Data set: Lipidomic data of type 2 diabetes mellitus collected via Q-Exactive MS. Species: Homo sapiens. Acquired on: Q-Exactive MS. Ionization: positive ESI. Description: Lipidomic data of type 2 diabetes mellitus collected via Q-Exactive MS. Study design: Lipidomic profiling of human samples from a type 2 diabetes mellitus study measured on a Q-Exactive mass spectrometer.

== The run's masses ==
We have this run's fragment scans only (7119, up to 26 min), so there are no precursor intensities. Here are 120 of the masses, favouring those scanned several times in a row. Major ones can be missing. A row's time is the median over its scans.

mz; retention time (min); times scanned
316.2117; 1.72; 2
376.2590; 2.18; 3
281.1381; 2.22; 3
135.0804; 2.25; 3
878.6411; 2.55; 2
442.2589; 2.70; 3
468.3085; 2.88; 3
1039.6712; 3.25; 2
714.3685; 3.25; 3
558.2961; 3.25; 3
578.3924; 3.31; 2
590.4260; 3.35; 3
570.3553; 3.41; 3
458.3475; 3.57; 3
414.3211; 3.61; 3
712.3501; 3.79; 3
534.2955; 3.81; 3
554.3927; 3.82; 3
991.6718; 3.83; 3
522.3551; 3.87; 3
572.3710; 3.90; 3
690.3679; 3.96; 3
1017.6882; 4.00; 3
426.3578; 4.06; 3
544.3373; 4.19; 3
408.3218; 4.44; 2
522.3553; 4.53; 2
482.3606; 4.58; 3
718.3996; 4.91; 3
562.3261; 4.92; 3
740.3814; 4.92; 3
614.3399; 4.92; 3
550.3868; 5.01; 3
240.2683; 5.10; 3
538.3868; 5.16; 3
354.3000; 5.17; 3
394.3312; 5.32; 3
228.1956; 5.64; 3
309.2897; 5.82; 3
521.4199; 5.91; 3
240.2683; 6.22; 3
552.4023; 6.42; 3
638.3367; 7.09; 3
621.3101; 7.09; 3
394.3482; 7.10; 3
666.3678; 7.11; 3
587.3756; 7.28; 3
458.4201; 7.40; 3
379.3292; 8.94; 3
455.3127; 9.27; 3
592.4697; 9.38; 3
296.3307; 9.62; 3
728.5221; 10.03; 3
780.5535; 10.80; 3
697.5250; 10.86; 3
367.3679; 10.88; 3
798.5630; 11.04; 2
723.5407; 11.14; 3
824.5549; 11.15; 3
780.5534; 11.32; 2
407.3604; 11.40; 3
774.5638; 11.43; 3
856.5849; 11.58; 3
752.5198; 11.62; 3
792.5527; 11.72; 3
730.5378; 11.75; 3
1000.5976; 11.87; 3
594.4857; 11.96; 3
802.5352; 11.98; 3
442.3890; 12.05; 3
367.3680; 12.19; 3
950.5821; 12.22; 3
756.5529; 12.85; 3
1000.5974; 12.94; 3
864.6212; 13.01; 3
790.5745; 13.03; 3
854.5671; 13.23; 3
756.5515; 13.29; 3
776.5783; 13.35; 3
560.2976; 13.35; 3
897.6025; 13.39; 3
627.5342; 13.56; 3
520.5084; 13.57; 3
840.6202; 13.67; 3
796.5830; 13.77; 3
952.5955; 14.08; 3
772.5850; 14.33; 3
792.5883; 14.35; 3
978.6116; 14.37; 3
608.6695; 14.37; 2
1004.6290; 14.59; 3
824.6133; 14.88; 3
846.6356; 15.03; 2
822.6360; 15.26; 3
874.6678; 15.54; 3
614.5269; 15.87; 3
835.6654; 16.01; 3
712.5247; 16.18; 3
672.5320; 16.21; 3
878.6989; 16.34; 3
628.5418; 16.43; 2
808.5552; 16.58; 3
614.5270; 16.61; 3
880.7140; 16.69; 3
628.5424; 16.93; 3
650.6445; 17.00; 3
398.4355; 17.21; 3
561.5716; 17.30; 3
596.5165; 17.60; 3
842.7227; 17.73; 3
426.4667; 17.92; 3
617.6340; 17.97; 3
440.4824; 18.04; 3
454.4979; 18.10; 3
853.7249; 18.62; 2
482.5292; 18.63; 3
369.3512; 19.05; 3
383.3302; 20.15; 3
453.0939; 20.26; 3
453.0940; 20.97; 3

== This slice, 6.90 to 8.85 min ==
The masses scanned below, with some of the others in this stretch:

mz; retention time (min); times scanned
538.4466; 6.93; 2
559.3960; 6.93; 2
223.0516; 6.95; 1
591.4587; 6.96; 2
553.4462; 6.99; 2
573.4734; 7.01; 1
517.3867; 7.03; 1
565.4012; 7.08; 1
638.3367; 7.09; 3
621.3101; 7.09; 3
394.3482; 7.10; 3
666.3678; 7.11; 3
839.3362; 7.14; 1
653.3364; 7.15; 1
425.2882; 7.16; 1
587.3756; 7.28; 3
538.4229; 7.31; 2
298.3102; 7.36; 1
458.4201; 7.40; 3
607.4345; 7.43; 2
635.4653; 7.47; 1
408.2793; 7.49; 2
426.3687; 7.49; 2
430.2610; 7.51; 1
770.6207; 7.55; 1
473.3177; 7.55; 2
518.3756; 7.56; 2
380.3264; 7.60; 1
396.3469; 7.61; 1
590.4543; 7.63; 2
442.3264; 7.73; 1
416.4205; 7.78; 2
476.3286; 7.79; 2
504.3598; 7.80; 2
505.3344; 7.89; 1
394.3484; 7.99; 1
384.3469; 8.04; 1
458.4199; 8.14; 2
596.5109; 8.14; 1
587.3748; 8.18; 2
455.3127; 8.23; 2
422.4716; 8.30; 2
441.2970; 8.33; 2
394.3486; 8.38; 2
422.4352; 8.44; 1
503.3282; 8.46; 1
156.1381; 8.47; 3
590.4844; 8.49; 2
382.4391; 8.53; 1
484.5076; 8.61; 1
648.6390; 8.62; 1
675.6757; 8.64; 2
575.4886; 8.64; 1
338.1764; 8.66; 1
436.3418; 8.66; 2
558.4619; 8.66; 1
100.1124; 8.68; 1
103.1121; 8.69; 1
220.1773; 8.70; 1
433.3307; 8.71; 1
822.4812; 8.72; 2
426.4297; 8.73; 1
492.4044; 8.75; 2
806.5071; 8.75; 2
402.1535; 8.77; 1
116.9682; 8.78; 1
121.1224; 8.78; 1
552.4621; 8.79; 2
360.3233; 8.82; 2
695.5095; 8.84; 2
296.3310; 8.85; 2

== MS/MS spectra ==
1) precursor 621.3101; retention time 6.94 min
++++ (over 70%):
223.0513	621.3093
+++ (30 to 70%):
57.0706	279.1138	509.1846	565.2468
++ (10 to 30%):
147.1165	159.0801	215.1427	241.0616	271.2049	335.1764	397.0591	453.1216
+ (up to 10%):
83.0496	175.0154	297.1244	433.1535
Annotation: Likely formula C33H50O7P2 ([M+H]+, ion C33H51O7P2+).

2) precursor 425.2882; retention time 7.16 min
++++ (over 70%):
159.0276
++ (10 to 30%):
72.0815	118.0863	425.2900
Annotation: Low-mass fragments fit 118.0863 C5H12NO2+, 72.0815 C4H10N+.

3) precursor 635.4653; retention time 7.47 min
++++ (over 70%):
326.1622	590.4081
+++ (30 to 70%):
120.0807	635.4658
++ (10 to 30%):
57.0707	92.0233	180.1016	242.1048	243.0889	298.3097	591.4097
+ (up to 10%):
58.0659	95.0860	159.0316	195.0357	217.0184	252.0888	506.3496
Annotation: Losses from the precursor: C2H7N to 590.4081. Low-mass fragments fit 120.0807 C8H10N+. Often a marker: 120.0807 (phenylalanine immonium); isomers are possible.

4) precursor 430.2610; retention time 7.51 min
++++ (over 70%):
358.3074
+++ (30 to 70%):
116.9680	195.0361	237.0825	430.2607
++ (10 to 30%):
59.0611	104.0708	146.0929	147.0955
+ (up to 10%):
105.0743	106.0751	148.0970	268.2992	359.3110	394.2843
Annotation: Low-mass fragments fit 146.0929 C5H12N3O2+, 104.0708 C4H10NO2+, 59.0611 C2H7N2+.

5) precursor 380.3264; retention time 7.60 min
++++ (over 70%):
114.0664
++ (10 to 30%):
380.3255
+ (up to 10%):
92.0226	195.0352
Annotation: Best ion formula, uncertain: C22H42N3O2+. Confidence 0.55.
Assigned peaks:
380.3255 = C22H42N3O2+ precursor
114.0664 = C4H8N3O+

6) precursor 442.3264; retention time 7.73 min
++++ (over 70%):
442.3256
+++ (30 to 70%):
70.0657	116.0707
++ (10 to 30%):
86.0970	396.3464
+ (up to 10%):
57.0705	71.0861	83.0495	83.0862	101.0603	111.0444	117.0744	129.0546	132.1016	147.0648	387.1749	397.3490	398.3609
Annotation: Low-mass fragments fit 116.0707 C5H10NO2+, 111.0444 C6H7O2+, 101.0603 C5H9O2+, 86.0970 C5H12N+, 71.0861 C5H11+, 70.0657 C4H8N+, 57.0705 C4H9+. Often a marker: 86.0970 (leucine or isoleucine immonium), 70.0657 (proline immonium); isomers are possible.

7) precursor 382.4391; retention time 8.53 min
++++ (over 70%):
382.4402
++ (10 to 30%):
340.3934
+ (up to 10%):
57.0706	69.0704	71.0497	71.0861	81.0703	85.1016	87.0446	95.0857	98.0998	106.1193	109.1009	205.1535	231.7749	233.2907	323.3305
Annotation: Best ion formula, uncertain: C26H56N+.

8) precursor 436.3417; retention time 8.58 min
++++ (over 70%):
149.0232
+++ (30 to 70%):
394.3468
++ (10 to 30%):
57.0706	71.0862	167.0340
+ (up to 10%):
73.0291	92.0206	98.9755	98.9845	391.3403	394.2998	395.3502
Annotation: Likely formula C26H42O4 ([M+NH4]+, ion C26H46NO4+). Confidence 0.87.
Assigned peaks:
167.0340 = C8H7O4+
149.0232 = C8H5O3+
71.0862 = C5H11+
57.0706 = C4H9+
Ranked candidates for C26H42O4 [M+NH4]+:
0.11 Dinonyl phthalate, CCCCCCCCCOC(=O)c1ccccc1C(=O)OCCCCCCCCC
0.05 Octyl decyl phthalate, CCCCCCCCCCOC(=O)c1ccccc1C(=O)OCCCCCCCC
0.04 1-O-heptyl 2-O-undecyl benzene-1,2-dicarboxylate, CCCCCCCCCCCOC(=O)c1ccccc1C(=O)OCCCCCCC
0.03 bis(2-ethylheptyl) benzene-1,2-dicarboxylate, CCCCCC(CC)COC(=O)c1ccccc1C(=O)OCC(CC)CCCCC
0.77 none of these

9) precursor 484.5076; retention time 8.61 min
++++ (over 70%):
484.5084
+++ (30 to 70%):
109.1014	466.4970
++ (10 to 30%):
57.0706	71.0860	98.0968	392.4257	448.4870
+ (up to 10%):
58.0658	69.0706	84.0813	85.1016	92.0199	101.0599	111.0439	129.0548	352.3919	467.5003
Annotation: Likely formula C31H65NO2 ([M+H]+, ion C31H66NO2+).

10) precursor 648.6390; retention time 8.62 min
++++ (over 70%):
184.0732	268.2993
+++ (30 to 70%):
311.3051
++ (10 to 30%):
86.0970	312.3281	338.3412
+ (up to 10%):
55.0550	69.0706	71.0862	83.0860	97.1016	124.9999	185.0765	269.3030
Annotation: Low-mass fragments fit 86.0970 C5H12N+, 83.0860 C6H11+, 69.0706 C5H9+.

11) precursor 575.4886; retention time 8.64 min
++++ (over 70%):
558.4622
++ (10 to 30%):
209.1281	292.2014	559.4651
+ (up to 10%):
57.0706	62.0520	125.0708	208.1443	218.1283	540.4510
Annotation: Likely formula C34H59N3O3 ([M+NH4]+, ion C34H63N4O3+).

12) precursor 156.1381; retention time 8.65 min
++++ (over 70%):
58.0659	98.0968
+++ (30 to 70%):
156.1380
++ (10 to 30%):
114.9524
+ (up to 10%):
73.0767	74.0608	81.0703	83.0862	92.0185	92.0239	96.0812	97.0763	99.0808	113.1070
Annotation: Tentatively Triacetonamine, CC1(C)CC(=O)CC(C)(C)N1 (C9H17NO, [M+H]+). Confidence 0.66.
Assigned peaks:
156.1380 = C9H18NO+ precursor
98.0968 = C6H12N+
96.0812 = C6H10N+
81.0703 = C6H9+
58.0659 = C3H8N+
Ranked candidates for C9H17NO [M+H]+:
0.66 Triacetonamine, CC1(C)CC(=O)CC(C)(C)N1
0.34 none of these

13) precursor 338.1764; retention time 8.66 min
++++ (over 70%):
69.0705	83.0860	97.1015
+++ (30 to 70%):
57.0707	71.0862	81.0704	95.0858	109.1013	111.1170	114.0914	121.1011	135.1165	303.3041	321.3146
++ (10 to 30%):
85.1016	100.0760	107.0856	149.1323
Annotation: Low-mass fragments fit 121.1011 C9H13+, 114.0914 C6H12NO+, 111.1170 C8H15+, 109.1013 C8H13+, 107.0856 C8H11+, 100.0760 C5H10NO+, 97.1015 C7H13+, 95.0858 C7H11+, 85.1016 C6H13+, 83.0860 C6H11+, 81.0704 C6H9+, 71.0862 C5H11+, 69.0705 C5H9+.

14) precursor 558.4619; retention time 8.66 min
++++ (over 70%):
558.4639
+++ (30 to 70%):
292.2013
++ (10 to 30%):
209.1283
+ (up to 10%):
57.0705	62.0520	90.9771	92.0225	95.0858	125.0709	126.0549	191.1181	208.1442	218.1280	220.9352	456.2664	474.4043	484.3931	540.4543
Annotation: Comes out with scan 11, and together they fit one molecule, C34H59N3O3, as [M+NH4]+ there and [M+H]+ here. The ion is then C34H60N3O3+.
Assigned peaks:
558.4639 = C34H60N3O3+ precursor
540.4543 = C34H58N3O2+
209.1283 = C11H17N2O2+
208.1442 = C11H18N3O+
126.0549 = C6H8NO2+
125.0709 = C6H9N2O+
95.0858 = C7H11+
57.0705 = C4H9+

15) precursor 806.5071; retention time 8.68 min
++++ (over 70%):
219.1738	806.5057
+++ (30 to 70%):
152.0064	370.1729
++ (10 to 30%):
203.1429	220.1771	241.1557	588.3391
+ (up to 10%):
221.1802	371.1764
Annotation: Tentatively Irganox 3114, CC(C)(C)c1cc(Cn2c(=O)n(Cc3cc(C(C)(C)C)c(O)c(C(C)(C)C)c3)c(=O)n(Cc3cc(C(C)(C)C)c(O)c(C(C)(C)C)c3)c2=O)cc(C(C)(C)C)c1O (C48H69N3O6, [M+Na]+). Confidence 0.69. Likely class: Benzene and substituted derivatives.
Assigned peaks:
806.5057 = C48H69N3NaO6+ precursor
370.1729 = C29H22+•
241.1557 = C12H21N2O3+
219.1738 = C13H21N3+•
203.1429 = C14H19O+
152.0064 = C3H3N3NaO3+
Ranked candidates for C48H69N3O6 [M+Na]+:
0.69 Irganox 3114, CC(C)(C)c1cc(Cn2c(=O)n(Cc3cc(C(C)(C)C)c(O)c(C(C)(C)C)c3)c(=O)n(Cc3cc(C(C)(C)C)c(O)c(C(C)(C)C)c3)c2=O)cc(C(C)(C)C)c1O
0.31 none of these

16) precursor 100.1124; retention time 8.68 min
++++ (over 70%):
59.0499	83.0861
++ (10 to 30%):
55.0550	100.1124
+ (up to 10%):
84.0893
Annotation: The ion is C6H14N+. Confidence 0.97.
Assigned peaks:
100.1124 = C6H14N+ precursor
83.0861 = C6H11+
55.0550 = C4H7+

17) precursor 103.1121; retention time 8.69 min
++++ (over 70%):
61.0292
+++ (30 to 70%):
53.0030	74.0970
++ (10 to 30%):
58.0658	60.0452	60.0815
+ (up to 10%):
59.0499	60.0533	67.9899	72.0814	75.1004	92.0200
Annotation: Low-mass fragments fit 74.0970 C4H12N+, 72.0814 C4H10N+, 58.0658 C3H8N+.

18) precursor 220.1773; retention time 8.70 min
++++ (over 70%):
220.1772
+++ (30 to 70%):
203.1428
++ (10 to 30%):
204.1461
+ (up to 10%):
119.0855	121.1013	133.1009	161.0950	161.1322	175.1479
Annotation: Not annotated.

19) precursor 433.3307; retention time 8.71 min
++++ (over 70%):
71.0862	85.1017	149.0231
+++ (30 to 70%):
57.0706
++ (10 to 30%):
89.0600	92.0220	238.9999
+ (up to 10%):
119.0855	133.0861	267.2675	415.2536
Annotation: Likely formula C27H44O4 ([M+H]+, ion C27H45O4+). Confidence 0.90.
Assigned peaks:
149.0231 = C8H5O3+
119.0855 = C9H11+
85.1017 = C6H13+
71.0862 = C5H11+
57.0706 = C4H9+
Ranked candidates for C27H44O4 [M+H]+:
0.14 CC(C)CCCCCCCOC(=O)c1ccccc1C(=O)OCCCCCCC(C)C
0.09 2-O-decyl 1-O-nonyl benzene-1,2-dicarboxylate, CCCCCCCCCCOC(=O)c1ccccc1C(=O)OCCCCCCCCC
0.77 none of these

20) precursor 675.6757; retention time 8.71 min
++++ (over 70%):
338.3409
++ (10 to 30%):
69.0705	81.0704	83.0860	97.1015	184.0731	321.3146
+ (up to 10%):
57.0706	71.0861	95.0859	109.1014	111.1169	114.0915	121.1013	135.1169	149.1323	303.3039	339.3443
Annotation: Best ion formula, uncertain: C44H87N2O2+.

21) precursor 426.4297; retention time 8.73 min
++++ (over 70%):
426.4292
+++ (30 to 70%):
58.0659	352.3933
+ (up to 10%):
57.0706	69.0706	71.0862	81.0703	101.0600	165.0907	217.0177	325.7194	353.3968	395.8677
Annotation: Best ion formula, uncertain: C27H56NO2+. Confidence 0.81.
Assigned peaks:
426.4292 = C27H56NO2+ precursor
71.0862 = C5H11+
58.0659 = C3H8N+

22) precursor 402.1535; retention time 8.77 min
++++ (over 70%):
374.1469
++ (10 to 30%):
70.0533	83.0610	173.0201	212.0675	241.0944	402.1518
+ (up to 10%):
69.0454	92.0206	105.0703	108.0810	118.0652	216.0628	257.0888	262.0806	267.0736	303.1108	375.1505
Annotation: Low-mass fragments fit 108.0810 C7H10N+, 83.0610 C4H7N2+. Ranked ion formulas (unconfirmed): C15H22ClN9NaO+ 0.41.

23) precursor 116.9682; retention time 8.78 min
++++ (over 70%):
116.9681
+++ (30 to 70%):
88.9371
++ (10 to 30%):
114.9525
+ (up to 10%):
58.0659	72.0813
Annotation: Likely inorganic or metal-containing ion. Confidence 0.80.

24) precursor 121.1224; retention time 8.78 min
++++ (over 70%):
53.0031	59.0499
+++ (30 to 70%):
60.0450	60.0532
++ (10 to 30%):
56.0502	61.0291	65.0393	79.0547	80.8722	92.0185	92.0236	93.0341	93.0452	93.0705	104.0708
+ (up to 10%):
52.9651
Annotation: Unknown.

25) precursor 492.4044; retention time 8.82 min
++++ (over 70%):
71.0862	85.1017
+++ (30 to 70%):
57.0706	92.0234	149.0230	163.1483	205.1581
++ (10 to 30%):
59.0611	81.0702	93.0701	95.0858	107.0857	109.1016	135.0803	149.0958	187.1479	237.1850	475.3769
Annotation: Likely formula C30H50O4 ([M+NH4]+, ion C30H54NO4+). Confidence 0.75.
Assigned peaks:
237.1850 = C15H25O2+
187.1479 = C14H19+
163.1483 = C12H19+
149.0958 = C10H13O+
149.0230 = C8H5O3+
135.0803 = C9H11O+
109.1016 = C8H13+
107.0857 = C8H11+
95.0858 = C7H11+
93.0701 = C7H9+
85.1017 = C6H13+
81.0702 = C6H9+
71.0862 = C5H11+
57.0706 = C4H9+
Ranked candidates for C30H50O4 [M+NH4]+:
0.10 Diundecyl phthalate, CCCCCCCCCCCOC(=O)c1ccccc1C(=O)OCCCCCCCCCCC
0.90 none of these

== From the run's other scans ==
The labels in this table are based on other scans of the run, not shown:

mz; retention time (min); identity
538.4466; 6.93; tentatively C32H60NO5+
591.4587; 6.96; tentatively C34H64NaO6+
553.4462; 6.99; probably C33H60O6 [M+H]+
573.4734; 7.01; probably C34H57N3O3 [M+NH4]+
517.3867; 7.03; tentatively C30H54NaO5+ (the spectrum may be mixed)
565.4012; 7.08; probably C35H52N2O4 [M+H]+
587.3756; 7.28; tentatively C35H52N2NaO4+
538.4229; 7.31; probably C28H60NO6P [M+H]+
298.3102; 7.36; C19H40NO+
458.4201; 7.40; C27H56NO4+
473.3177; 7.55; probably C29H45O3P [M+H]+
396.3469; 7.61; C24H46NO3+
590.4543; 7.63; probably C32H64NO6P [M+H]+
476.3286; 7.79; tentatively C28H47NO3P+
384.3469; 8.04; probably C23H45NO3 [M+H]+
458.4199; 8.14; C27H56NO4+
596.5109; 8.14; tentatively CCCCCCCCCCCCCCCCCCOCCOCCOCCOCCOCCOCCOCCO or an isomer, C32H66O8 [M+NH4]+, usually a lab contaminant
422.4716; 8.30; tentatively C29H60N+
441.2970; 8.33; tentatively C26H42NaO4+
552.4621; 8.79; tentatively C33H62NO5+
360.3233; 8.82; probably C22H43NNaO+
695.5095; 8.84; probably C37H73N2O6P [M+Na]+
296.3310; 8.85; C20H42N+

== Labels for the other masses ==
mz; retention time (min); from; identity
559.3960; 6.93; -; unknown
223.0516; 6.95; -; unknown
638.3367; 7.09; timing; probably [M+NH4]+ of the molecule that gives 621.3101 (C33H50O7P2)
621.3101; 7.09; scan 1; probably C33H50O7P2 [M+H]+
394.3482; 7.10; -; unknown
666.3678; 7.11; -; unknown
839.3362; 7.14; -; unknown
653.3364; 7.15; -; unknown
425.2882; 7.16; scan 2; unknown
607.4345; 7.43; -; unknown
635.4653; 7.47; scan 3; unknown
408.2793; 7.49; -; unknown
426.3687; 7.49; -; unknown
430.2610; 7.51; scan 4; unknown
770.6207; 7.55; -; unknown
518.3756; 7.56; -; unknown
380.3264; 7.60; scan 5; tentatively C22H42N3O2+
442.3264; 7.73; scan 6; unknown
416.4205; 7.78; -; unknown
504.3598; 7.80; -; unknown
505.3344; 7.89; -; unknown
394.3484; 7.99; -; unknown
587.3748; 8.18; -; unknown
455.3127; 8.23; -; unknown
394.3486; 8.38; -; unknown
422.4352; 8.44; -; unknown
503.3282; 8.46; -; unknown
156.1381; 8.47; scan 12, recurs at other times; tentatively Triacetonamine, C9H17NO [M+H]+, usually a lab contaminant (perhaps background, or a peak's tail)
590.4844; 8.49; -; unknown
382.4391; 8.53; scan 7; tentatively C26H56N+
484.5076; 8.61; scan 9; probably C31H65NO2 [M+H]+
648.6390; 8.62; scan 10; unknown
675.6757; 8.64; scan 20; tentatively C44H87N2O2+
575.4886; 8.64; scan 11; probably C34H59N3O3 [M+NH4]+
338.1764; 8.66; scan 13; unknown
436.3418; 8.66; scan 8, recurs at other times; probably C26H42O4 [M+NH4]+ (perhaps background, or a peak's tail)
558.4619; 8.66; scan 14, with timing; probably [M+H]+ of the molecule that gives 575.4886 (C34H59N3O3)
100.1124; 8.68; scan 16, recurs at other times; C6H14N+ (perhaps background, or a peak's tail)
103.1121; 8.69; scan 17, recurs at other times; unknown (perhaps background, or a peak's tail)
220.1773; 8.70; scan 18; unknown
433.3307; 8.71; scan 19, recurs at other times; probably C27H44O4 [M+H]+ (perhaps background, or a peak's tail)
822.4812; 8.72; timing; probably [M+K]+ of the molecule that gives 806.5071 (tentatively Irganox 3114), usually a lab contaminant
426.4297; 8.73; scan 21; tentatively C27H56NO2+
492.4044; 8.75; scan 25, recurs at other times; probably C30H50O4 [M+NH4]+ (perhaps background, or a peak's tail)
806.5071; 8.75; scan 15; tentatively Irganox 3114, C48H69N3O6 [M+Na]+, usually a lab contaminant
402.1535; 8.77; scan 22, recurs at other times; unknown (perhaps background, or a peak's tail)
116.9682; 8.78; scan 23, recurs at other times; probably an inorganic or metal-containing ion (perhaps background, or a peak's tail)
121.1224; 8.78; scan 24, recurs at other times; unknown (perhaps background, or a peak's tail)

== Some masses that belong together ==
- At 7.09 min, 2 masses probably come from one molecule, C33H50O7P2: 621.3101 [M+H]+ and 638.3367 [M+NH4]+.
- At 8.64 min, 2 masses probably come from one molecule, C34H59N3O3: 575.4886 [M+NH4]+ and 558.4619 [M+H]+.
- At 8.75 min, 2 masses probably come from one molecule, tentatively Irganox 3114 (C48H69N3O6), usually a lab contaminant: 806.5071 [M+Na]+ and 822.4812 [M+K]+.